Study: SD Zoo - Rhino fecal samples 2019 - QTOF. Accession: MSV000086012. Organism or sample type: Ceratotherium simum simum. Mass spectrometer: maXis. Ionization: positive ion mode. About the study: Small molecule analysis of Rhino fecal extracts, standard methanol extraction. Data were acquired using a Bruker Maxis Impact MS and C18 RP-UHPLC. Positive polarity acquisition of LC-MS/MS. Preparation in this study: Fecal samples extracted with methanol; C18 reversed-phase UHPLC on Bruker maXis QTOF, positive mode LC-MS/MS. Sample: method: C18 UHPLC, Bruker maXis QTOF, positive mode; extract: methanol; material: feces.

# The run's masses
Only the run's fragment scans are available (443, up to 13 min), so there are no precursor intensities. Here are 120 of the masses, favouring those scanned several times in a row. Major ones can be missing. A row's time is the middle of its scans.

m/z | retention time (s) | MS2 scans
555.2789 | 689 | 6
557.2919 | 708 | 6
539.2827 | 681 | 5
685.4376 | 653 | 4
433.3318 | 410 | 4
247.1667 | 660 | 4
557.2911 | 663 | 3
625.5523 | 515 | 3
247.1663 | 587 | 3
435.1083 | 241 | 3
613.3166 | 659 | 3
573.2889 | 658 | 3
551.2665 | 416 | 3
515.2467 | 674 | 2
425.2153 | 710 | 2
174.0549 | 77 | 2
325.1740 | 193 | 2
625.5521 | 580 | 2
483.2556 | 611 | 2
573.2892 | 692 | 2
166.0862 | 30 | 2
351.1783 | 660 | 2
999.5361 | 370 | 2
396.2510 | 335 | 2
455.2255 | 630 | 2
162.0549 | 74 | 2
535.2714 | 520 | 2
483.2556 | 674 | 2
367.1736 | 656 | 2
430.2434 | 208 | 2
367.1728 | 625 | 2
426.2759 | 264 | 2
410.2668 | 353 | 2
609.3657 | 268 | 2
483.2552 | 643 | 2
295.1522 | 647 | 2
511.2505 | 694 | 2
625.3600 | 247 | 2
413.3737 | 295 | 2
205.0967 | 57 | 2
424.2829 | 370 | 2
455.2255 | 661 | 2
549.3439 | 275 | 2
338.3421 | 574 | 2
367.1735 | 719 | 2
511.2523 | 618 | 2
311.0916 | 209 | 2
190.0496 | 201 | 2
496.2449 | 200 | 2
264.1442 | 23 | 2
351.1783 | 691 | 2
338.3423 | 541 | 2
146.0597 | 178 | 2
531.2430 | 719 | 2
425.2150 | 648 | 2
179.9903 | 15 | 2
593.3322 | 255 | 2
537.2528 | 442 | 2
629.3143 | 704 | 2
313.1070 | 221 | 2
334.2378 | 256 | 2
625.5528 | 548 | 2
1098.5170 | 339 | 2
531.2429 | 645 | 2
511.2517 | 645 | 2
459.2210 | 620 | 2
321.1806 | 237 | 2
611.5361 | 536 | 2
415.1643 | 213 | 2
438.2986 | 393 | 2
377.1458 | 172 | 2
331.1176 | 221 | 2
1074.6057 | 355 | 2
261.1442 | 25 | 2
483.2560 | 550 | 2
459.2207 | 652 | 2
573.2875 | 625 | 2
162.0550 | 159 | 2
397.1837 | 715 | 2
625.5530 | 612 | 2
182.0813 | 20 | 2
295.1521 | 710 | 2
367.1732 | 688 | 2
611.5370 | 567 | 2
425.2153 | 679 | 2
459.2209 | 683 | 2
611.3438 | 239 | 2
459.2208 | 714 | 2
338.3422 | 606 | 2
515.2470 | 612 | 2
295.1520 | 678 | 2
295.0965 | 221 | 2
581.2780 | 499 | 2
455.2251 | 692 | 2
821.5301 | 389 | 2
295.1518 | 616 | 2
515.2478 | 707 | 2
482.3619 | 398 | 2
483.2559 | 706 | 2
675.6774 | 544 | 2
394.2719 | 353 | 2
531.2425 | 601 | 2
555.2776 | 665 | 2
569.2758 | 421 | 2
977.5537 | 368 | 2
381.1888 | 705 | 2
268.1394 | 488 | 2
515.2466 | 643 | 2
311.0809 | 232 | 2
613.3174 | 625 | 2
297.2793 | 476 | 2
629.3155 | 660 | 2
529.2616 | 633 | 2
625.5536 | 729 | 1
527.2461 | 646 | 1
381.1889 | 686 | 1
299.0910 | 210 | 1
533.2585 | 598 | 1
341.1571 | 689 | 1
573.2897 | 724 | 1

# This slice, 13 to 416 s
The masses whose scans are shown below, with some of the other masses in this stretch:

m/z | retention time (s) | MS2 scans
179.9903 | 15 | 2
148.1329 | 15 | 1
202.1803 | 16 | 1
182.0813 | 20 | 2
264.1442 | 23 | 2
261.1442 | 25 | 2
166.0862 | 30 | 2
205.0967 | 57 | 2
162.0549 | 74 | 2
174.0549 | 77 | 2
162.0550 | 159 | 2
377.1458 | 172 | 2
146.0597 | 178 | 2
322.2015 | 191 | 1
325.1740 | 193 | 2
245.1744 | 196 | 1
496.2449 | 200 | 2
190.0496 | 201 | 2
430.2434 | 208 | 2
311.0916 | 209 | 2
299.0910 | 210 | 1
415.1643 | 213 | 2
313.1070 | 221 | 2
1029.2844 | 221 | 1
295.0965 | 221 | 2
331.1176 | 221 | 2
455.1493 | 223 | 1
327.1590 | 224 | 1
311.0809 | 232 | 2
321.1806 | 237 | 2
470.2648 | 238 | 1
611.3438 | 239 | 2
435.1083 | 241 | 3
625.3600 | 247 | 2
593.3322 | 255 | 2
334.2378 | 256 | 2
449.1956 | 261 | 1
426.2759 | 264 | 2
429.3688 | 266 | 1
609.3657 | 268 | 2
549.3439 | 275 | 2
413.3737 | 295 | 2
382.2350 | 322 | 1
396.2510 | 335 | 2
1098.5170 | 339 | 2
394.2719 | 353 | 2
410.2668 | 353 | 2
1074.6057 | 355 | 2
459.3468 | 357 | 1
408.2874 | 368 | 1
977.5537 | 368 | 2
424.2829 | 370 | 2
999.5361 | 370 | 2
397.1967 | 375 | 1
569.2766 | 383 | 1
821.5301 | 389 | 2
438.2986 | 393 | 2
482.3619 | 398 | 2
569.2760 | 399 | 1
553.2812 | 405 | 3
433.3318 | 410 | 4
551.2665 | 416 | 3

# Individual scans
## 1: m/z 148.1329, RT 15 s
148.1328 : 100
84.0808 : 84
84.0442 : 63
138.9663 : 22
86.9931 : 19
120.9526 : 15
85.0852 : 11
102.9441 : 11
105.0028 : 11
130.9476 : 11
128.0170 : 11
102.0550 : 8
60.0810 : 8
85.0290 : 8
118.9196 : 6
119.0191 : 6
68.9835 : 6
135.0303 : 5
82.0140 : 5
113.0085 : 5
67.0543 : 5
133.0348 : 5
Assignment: Best ion formula, uncertain: C7H18NO2+.

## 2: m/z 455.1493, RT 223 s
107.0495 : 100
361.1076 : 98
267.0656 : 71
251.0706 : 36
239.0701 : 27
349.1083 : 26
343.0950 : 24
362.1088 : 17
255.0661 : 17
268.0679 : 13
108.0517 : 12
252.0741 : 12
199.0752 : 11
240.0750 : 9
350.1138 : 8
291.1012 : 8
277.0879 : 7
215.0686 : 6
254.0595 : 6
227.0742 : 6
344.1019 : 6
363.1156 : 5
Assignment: Likely formula C28H22O6 ([M+H]+, ion C28H23O6+).
Chance of each structure for C28H22O6 [M+H]+:
- Ampelopsin F, Oc1ccc(C2c3c(O)cc(O)cc3C3c4c(O)cc(O)cc4C2C3c2ccc(O)cc2)cc1 (0.12)
- Oc1ccc(CC2=C(c3cc(O)cc(O)c3)C(c3ccc(O)cc3)c3c(O)cc(O)cc32)cc1 (0.07)
- Pallidol, Oc1ccc(C2c3c(O)cc(O)cc3C3C(c4ccc(O)cc4)c4c(O)cc(O)cc4C23)cc1 (0.04)
- Ampelopsin D, Oc1ccc(C=C2c3cc(O)cc(O)c3C(c3cc(O)cc(O)c3)C2c2ccc(O)cc2)cc1 (0.03)
- not listed (0.74)
Assigned peaks:
- 361.1076 C22H17O5+ loss of C6H6O
- 349.1083 C21H17O5+
- 343.0950 C22H15O4+
- 291.1012 C19H15O3+
- 267.0656 C16H11O4+
- 255.0661 C15H11O4+
- 251.0706 C16H11O3+
- 239.0701 C15H11O3+
- 199.0752 C13H11O2+
- 107.0495 C7H7O+

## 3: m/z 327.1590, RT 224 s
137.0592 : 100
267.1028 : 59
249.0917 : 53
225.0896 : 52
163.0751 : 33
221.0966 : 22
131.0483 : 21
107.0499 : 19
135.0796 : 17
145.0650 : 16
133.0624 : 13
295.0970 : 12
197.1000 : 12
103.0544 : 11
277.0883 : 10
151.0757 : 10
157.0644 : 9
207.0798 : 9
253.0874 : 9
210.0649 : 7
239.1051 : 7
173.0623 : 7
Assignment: Composition C20H23O4+; not identified further.
Chance of each structure:
- Secoisolariciresinol, COc1cc(CC(CO)C(CO)Cc2ccc(O)c(OC)c2)ccc1O as [M+H-2H2O]+ (0.20)
- CC=Cc1cc(OC)c2c(c1)C(C)C(c1ccc(O)c(OC)c1)O2 as [M+H]+ (0.10)
- C=CCc1ccc(OOc2ccc(CC=C)cc2OC)c(OC)c1 as [M+H]+ (0.04)
- not listed (0.66)
Assigned peaks:
- 267.1028 C17H15O3+ loss of C3H8O
- 253.0874 C16H13O3+ loss of C4H10O
- 249.0917 C17H13O2+
- 225.0896 C15H13O2+
- 221.0966 C16H13O+
- 207.0798 C15H11O+
- 163.0751 C10H11O2+
- 157.0644 C11H9O+
- 151.0757 C9H11O2+
- 145.0650 C10H9O+
- 135.0796 C9H11O+
- 131.0483 C9H7O+
- 107.0499 C7H7O+
- 103.0544 C8H7+

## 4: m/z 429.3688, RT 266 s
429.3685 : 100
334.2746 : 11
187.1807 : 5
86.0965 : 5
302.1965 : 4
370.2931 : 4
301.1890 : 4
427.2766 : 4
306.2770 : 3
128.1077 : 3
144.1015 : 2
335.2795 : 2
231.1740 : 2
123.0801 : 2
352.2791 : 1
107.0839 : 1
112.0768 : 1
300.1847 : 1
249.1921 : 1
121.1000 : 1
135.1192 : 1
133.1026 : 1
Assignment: Formula candidates: C24H49N2O4+, score 0.34. Fragments with one fitting formula: 128.1077 C7H14NO+, 86.0965 C5H12N+. Commonly read as 86.0965 (leucine or isoleucine immonium), though other structures fit.

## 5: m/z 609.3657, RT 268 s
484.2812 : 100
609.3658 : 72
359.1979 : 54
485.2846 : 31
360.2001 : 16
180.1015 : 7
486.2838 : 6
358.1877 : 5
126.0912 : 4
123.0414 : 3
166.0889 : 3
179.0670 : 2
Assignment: Best ion formula, uncertain: C34H49N4O6+.
Assigned peaks:
- 609.3658 precursor
- 484.2812 C27H38N3O5+
- 359.1979 C20H27N2O4+
- 180.1015 C10H14NO2+

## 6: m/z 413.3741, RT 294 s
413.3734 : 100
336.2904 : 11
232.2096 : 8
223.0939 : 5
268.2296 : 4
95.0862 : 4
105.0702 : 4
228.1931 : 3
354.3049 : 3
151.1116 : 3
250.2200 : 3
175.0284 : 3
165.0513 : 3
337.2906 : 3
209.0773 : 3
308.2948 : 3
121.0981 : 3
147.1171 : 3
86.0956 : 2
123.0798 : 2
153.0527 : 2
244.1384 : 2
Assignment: Fragments with one fitting formula: 147.1171 C11H15+, 105.0702 C8H9+, 95.0862 C7H11+, 86.0956 C5H12N+. Commonly read as 86.0956 (leucine or isoleucine immonium), though other structures fit.

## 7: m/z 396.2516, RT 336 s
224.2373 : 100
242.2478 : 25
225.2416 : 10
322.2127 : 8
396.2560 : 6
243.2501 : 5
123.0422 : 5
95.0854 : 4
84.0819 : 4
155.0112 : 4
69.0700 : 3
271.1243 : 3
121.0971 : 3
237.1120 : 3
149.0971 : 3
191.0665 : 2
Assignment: Likely formula C18H38NO6P ([M+H]+, ion C18H39NO6P+).
Assigned peaks:
- 322.2127 C15H33NO4P+ loss of C3H6O2
- 242.2478 C15H32NO+
- 224.2373 C15H30N+
- 95.0854 C7H11+

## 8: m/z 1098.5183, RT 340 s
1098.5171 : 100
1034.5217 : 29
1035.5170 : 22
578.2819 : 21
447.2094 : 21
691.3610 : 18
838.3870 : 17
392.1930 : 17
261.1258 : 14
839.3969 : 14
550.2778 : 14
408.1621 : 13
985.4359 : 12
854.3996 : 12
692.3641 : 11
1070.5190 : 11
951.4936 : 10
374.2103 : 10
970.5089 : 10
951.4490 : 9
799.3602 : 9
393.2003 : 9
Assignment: Composition C56H76N9O10S2+; not identified further. A better scan would help confirm this.
Assigned peaks:
- 1098.5171 precursor
- 1070.5190 C55H76N9O9S2+ loss of CO

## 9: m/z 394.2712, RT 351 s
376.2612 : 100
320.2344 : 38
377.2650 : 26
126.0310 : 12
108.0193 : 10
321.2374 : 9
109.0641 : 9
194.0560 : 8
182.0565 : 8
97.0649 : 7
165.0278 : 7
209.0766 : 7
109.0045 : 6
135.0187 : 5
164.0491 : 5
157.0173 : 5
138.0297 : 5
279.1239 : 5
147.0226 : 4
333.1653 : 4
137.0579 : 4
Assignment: Formula candidates: C21H36N3O4+, score 0.29. Losses from the precursor: H2O to 376.2612.

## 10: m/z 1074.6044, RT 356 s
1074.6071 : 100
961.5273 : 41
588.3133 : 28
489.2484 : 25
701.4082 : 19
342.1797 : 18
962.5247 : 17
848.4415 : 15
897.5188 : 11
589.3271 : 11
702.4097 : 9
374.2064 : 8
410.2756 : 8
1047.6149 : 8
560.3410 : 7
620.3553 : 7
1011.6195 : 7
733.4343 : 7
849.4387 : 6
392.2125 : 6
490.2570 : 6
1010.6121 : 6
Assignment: Tentatively CCC(C)C1N=C(O)C(CC(C)C)N=C(O)C(CC[S+](C)[O-])N=C(O)C(C(C)CC)N=C(O)C(C(C)C)N=C(O)C(Cc2ccccc2)N=C(O)C(Cc2ccccc2)N=C(O)C2CCCN2C(=O)C2CCCN2C1=O or a related isomer (C56H83N9O10S, [M+H]+).
Assigned peaks:
- 1074.6071 precursor
- 1011.6195 C55H81N9O9+•

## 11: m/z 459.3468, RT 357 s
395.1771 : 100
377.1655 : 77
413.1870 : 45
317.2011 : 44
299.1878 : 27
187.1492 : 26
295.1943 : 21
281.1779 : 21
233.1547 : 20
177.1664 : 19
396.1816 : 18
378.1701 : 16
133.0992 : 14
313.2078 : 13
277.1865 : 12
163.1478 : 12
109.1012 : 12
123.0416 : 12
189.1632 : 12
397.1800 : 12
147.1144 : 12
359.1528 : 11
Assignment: Composition C29H47O4+; not identified further. A better scan would help confirm this. Much of the strong signal is not assigned to this ion.

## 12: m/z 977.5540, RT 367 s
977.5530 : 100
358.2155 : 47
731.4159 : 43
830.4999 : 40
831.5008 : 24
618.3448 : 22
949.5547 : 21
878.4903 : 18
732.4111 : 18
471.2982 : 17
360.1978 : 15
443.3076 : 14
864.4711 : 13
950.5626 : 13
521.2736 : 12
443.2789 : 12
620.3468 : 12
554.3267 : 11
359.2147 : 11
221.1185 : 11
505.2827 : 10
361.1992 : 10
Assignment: Likely formula C51H76N8O9S ([M+H]+, ion C51H77N8O9S+).
Chance of each structure for C51H76N8O9S [M+H]+:
- CCC(C)C1N=C(O)C(Cc2ccccc2)N=C(O)C(CC(C)C)N=C(O)C2CCCN2C(=O)C(Cc2ccccc2)N=C(O)C(C(C)C)N=C(O)C(CC(C)C)N=C(O)C(CC[S+](C)[O-])N=C1O (0.43)
- Cyclolinopeptide E, CCC(C)C1NC(=O)C(Cc2ccccc2)NC(=O)C(C(C)CC)NC(=O)C2CCCN2C(=O)C(Cc2ccccc2)NC(=O)C(C(C)C)NC(=O)C(C(C)CC)NC(=O)C(CC[S+](C)[O-])NC1=O (0.13)
- not listed (0.44)
Assigned peaks:
- 977.5530 precursor
- 949.5547 C50H77N8O8S+ loss of CO

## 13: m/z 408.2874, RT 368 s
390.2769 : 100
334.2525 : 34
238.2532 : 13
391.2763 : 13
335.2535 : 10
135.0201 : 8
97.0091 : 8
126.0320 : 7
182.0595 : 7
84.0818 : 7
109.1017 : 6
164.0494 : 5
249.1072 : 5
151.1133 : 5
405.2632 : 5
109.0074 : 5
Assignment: Best ion formula, uncertain: C20H43NO5P+.
Assigned peaks:
- 390.2769 C20H41NO4P+ loss of H2O
- 334.2525 C17H37NO3P+ loss of C3H6O2
- 238.2532 C16H32N+
- 135.0201 C4H8O3P+
- 126.0320 C2H9NO3P+
- 109.1017 C8H13+
- 84.0818 C5H10N+

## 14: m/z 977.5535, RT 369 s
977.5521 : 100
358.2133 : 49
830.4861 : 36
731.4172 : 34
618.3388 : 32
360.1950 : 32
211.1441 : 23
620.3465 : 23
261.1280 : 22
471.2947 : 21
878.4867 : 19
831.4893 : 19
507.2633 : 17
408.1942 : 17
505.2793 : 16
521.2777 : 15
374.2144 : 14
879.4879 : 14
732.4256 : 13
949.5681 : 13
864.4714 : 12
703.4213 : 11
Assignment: Tentatively Cyclolinopeptide E, CCC(C)C1NC(=O)C(Cc2ccccc2)NC(=O)C(C(C)CC)NC(=O)C2CCCN2C(=O)C(Cc2ccccc2)NC(=O)C(C(C)C)NC(=O)C(C(C)CC)NC(=O)C(CC[S+](C)[O-])NC1=O or a related isomer (C51H76N8O9S, [M+H]+).
Assigned peaks:
- 977.5521 precursor
- 878.4867 C46H68N7O8S+ loss of C5H9NO

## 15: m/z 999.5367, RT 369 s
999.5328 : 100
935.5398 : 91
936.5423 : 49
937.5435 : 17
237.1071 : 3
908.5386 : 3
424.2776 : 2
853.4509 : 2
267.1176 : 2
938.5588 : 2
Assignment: Elutes with scan 14, and together they fit one molecule, C51H76N8O9S, as [M+H]+ there and [M+Na]+ here. The ion is then C51H76N8NaO9S+.

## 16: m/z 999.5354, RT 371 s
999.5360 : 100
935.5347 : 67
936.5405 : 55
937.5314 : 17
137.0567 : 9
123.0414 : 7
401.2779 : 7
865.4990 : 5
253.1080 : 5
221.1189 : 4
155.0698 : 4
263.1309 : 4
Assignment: Elutes with scan 14, and together they fit one molecule, C51H76N8O9S, as [M+H]+ there and [M+Na]+ here. Tentatively Cyclolinopeptide E, CCC(C)C1NC(=O)C(Cc2ccccc2)NC(=O)C(C(C)CC)NC(=O)C2CCCN2C(=O)C(Cc2ccccc2)NC(=O)C(C(C)C)NC(=O)C(C(C)CC)NC(=O)C(CC[S+](C)[O-])NC1=O or a related isomer (C51H76N8O9S, [M+Na]+).
Assigned peaks:
- 999.5360 precursor
- 937.5314 C50H74N8NaO6S+ loss of CH2O3
- 155.0698 C8H11O3+

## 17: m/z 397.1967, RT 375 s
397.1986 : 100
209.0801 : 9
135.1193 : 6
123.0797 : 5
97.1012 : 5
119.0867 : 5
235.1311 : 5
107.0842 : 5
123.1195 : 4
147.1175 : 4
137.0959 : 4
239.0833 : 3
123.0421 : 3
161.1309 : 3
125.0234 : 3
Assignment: Best ion formula, uncertain: C22H30NaO5+. A better scan would help confirm this.
Assigned peaks:
- 397.1986 precursor
- 147.1175 C11H15+
- 137.0959 C9H13O+
- 125.0234 C6H5O3+
- 123.0797 C8H11O+
- 97.1012 C7H13+

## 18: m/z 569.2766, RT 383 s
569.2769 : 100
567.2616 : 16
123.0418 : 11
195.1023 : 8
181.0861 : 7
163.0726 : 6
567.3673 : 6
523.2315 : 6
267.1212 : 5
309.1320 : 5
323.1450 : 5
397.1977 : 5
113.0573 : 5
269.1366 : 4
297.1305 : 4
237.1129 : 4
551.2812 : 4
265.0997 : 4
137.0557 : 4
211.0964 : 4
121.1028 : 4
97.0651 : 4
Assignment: Best ion formula, uncertain: C33H37N4O5+. A better scan would help confirm this.
Chance of each structure for C33H36N4O5 [M+H]+:
- C=CC1C2=Cc3[nH]c(c(CCC(=O)O)c3C)C=c3[nH]c(c(C)c3CCC(=O)O)=Cc3[nH]c(c(=CO)c3C)=CC(=C1C)N2 (0.18)
- C=Cc1c2[nH]c(c1C)C=C1NC(Cc3[nH]c(c(CCC(=O)O)c3C)C=c3[nH]c(c(C)c3CCC(=O)O)=C2)C(C)=C1C=O (0.07)
- CCC1(C)C(=O)c2cc3[nH]c(cc4nc(c5c6[nH]c(cc1n2)c(C)c6C(=O)C5)C(CCC(=O)OC)C4C)c(C)c3CO (0.04)
- C=Cc1c2[nH]c(c1C)C=c1[nH]c(c(CCC(=O)O)c1C)=Cc1[nH]c(c(C)c1CCC(=O)O)C=c1[nH]c(c(C)c1CO)=C2 (0.03)
- C=CC1=C(C)C2NC1=Cc1[nH]c(c(CCC(=O)O)c1C)C=c1[nH]c(c(C)c1CCC(=O)O)=Cc1[nH]c(c(C=C)c1C)O2 (0.03)
- not listed (0.65)
Assigned peaks:
- 569.2769 precursor
- 523.2315 C31H31N4O4+ loss of C2H6O
- 397.1977 C22H27N3O4+•
- 323.1450 C24H19O+
- 309.1320 C14H19N3O5+•
- 297.1305 C13H19N3O5+•
- 265.0997 C21H13+
- 97.0651 C6H9O+

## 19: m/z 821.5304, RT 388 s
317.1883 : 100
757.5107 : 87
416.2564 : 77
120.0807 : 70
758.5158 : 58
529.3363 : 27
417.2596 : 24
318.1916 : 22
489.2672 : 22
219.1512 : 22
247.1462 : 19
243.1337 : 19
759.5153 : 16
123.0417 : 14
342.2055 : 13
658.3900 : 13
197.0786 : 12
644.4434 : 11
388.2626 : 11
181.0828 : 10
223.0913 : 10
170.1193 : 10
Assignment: Losses from the precursor: CH2O2 + H2O to 757.5107. Fragments with one fitting formula: 120.0807 C8H10N+. Commonly read as 120.0807 (phenylalanine immonium), though other structures fit.

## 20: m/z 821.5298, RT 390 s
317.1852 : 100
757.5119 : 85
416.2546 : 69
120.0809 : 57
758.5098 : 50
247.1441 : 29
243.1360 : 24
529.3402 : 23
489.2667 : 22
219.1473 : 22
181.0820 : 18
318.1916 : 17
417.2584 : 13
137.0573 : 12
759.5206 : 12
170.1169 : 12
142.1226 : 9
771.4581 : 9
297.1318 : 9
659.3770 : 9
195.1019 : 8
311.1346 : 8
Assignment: Losses from the precursor: CH2O2 + H2O to 757.5119. Fragments with one fitting formula: 120.0809 C8H10N+. Commonly read as 120.0809 (phenylalanine immonium), though other structures fit.

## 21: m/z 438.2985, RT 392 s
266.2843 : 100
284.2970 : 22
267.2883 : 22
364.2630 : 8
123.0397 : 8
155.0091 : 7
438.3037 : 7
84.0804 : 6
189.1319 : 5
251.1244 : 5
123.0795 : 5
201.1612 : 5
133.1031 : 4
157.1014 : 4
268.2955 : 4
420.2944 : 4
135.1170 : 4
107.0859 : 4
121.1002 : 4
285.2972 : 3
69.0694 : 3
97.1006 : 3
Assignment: Probably LPE O-16:1, C21H44NO6P, as [M+H]+. A better scan would help confirm this.
Assigned peaks:
- 364.2630 C18H39NO4P+ loss of C3H6O2
- 266.2843 C18H36N+
- 157.1014 C12H13+
- 123.0795 C8H11O+
- 84.0804 C5H10N+

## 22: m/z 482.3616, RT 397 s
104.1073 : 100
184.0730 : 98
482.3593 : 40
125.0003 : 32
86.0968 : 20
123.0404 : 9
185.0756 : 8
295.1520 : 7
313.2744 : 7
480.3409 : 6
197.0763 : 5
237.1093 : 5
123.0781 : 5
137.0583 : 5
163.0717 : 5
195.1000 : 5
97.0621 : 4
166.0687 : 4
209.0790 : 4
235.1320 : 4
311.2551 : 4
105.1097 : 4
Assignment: Probably LPC O-16:0, C24H52NO6P, as [M+H]+.
Assigned peaks:
- 482.3593 precursor
- 313.2744 C19H37O3+
- 184.0730 C5H15NO4P+
- 125.0003 C2H6O4P+
- 104.1073 C5H14NO+
- 86.0968 C5H12N+

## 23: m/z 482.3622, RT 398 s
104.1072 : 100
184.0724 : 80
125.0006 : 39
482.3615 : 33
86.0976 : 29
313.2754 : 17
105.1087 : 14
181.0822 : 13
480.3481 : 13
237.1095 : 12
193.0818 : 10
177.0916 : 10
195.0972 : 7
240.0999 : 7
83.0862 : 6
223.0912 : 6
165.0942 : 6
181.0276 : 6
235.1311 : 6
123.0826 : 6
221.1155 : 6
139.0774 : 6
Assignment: Probably LPC O-16:0, C24H52NO6P, as [M+H]+. A better scan would help confirm this.
Assigned peaks:
- 482.3615 precursor
- 313.2754 C19H37O3+
- 240.0999 C8H19NO5P+
- 184.0724 C5H15NO4P+
- 177.0916 C11H13O2+
- 125.0006 C2H6O4P+
- 104.1072 C5H14NO+
- 83.0862 C6H11+

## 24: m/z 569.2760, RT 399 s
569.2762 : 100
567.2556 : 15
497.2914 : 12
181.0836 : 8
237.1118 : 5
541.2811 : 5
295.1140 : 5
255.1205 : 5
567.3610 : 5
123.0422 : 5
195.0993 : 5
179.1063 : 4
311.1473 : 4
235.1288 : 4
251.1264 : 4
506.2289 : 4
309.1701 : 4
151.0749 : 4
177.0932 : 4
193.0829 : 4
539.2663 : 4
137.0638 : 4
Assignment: Best ion formula, uncertain: C33H37N4O5+. A better scan would help confirm this.
Assigned peaks:
- 569.2762 precursor
- 541.2811 C32H37N4O4+ loss of CO
- 539.2663 C32H35N4O4+ loss of CH2O
- 506.2289 C31H30N4O3+•
- 497.2914 C31H37N4O2+ loss of C2O3
- 311.1473 C14H21N3O5+•
- 179.1063 C11H15O2+
- 151.0749 C9H11O2+

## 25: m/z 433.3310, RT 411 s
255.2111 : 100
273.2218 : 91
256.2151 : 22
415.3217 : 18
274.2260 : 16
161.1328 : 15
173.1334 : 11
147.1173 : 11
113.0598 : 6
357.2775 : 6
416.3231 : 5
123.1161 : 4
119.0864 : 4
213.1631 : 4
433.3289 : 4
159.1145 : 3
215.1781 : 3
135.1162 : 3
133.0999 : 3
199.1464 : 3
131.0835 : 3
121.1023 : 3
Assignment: Tentatively Barbourgenin, CC1C2C(CC3C4CCC5CC(O)CCC5(C)C4CCC32C)OC12CCC(CO)CO2 or a related isomer (C27H44O4, [M+H]+).
Assigned peaks:
- 433.3289 precursor
- 415.3217 C27H43O3+ loss of H2O
- 357.2775 C24H37O2+ loss of C3H8O2
- 273.2218 C19H29O+
- 255.2111 C19H27+
- 173.1334 C13H17+
- 161.1328 C12H17+
- 147.1173 C11H15+
- 113.0598 C6H9O2+

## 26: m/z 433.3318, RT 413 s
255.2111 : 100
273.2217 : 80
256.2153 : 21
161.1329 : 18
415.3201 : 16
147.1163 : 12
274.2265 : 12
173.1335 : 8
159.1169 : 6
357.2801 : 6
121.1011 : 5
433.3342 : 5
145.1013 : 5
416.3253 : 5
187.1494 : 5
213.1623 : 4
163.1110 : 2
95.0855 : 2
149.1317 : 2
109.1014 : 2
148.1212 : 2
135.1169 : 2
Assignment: Tentatively Barbourgenin, CC1C2C(CC3C4CCC5CC(O)CCC5(C)C4CCC32C)OC12CCC(CO)CO2 or a related isomer (C27H44O4, [M+H]+).
Assigned peaks:
- 433.3342 precursor
- 415.3201 C27H43O3+ loss of H2O
- 357.2801 C24H37O2+ loss of C3H8O2
- 273.2217 C19H29O+
- 255.2111 C19H27+
- 173.1335 C13H17+
- 161.1329 C12H17+
- 159.1169 C12H15+
- 147.1163 C11H15+
- 145.1013 C11H13+
- 121.1011 C9H13+

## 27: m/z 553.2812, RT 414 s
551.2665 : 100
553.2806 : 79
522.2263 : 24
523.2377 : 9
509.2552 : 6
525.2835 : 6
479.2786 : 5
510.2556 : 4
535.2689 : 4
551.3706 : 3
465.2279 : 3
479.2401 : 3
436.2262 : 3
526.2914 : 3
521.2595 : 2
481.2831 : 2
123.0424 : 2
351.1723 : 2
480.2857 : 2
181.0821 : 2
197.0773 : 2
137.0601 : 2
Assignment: Best ion formula, uncertain: C30H42NaO8+. A better scan would help confirm this.

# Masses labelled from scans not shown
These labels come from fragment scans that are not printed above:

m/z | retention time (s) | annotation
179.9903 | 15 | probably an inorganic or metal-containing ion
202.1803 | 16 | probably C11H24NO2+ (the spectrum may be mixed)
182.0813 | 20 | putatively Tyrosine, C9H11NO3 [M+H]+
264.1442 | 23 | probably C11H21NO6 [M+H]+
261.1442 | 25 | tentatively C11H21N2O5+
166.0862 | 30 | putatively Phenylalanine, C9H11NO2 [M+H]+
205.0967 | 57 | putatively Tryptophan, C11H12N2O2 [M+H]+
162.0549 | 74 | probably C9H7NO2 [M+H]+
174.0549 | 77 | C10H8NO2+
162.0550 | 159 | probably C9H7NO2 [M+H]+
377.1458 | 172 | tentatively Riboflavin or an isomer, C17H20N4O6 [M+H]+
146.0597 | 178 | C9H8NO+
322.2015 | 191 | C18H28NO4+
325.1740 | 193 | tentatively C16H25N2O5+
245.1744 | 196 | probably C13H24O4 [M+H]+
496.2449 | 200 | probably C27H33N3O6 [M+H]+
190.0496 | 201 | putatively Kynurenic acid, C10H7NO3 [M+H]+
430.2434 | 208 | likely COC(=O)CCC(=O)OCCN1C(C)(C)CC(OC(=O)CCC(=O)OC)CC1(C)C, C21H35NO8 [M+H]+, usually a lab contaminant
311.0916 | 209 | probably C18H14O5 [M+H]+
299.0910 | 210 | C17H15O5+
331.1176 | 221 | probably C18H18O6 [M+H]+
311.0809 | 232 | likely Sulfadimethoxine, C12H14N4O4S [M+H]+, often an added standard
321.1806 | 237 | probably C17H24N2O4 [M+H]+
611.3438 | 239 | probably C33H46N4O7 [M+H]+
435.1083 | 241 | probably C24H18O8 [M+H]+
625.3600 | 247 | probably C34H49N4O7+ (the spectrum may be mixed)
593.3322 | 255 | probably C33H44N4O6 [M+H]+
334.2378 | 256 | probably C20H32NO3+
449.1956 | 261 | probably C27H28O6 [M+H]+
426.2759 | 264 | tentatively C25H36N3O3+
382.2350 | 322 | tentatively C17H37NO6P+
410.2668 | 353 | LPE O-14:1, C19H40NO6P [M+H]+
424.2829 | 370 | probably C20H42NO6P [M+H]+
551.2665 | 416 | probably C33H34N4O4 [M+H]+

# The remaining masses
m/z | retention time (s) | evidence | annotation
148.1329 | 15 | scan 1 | tentatively C7H18NO2+
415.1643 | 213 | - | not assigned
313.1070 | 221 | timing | probably [M+H-H2O]+ of the molecule that gives 331.1176 (C18H18O6)
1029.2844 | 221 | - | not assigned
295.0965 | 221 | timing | probably [M+H-2H2O]+ of the molecule that gives 331.1176 (C18H18O6)
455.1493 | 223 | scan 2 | probably C28H22O6 [M+H]+
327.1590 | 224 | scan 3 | C20H23O4+
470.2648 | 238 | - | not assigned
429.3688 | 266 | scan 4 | not assigned
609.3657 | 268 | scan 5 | tentatively C34H49N4O6+
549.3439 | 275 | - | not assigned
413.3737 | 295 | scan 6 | not assigned
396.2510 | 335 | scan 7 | probably C18H38NO6P [M+H]+
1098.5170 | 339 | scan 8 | probably C56H76N9O10S2+
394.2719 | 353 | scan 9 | not assigned
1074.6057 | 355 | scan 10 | tentatively CCC(C)C1N=C(O)C(CC(C)C)N=C(O)C(CC[S+](C)[O-])N=C(O)C(C(C)CC)N=C(O)C(C(C)C)N=C(O)C(Cc2ccccc2)N=C(O)C(Cc2ccccc2)N=C(O)C2CCCN2C(=O)C2CCCN2C1=O or an isomer, C56H83N9O10S [M+H]+
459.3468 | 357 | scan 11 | probably C29H47O4+ (the spectrum may be mixed)
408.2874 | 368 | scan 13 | tentatively C20H43NO5P+
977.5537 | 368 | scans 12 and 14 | tentatively Cyclolinopeptide E or an isomer, C51H76N8O9S [M+H]+
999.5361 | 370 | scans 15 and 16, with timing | probably [M+Na]+ of the molecule that gives 977.5537 (tentatively Cyclolinopeptide E or an isomer)
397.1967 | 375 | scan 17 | tentatively C22H30NaO5+
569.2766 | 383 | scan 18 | tentatively C33H37N4O5+
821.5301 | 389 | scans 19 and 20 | not assigned
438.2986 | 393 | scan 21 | likely LPE O-16:1, C21H44NO6P [M+H]+
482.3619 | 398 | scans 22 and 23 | likely LPC O-16:0, C24H52NO6P [M+H]+
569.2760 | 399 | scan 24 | tentatively C33H37N4O5+
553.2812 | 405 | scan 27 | tentatively C30H42NaO8+
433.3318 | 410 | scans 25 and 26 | tentatively Barbourgenin or an isomer, C27H44O4 [M+H]+

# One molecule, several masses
- At 221 s, 3 masses probably come from one molecule, C18H18O6: 331.1176 [M+H]+, 313.1070 [M+H-H2O]+ and 295.0965 [M+H-2H2O]+.
- At 368 s, 2 masses probably come from one molecule, tentatively Cyclolinopeptide E or an isomer (C51H76N8O9S): 977.5537 [M+H]+ and 999.5361 [M+Na]+.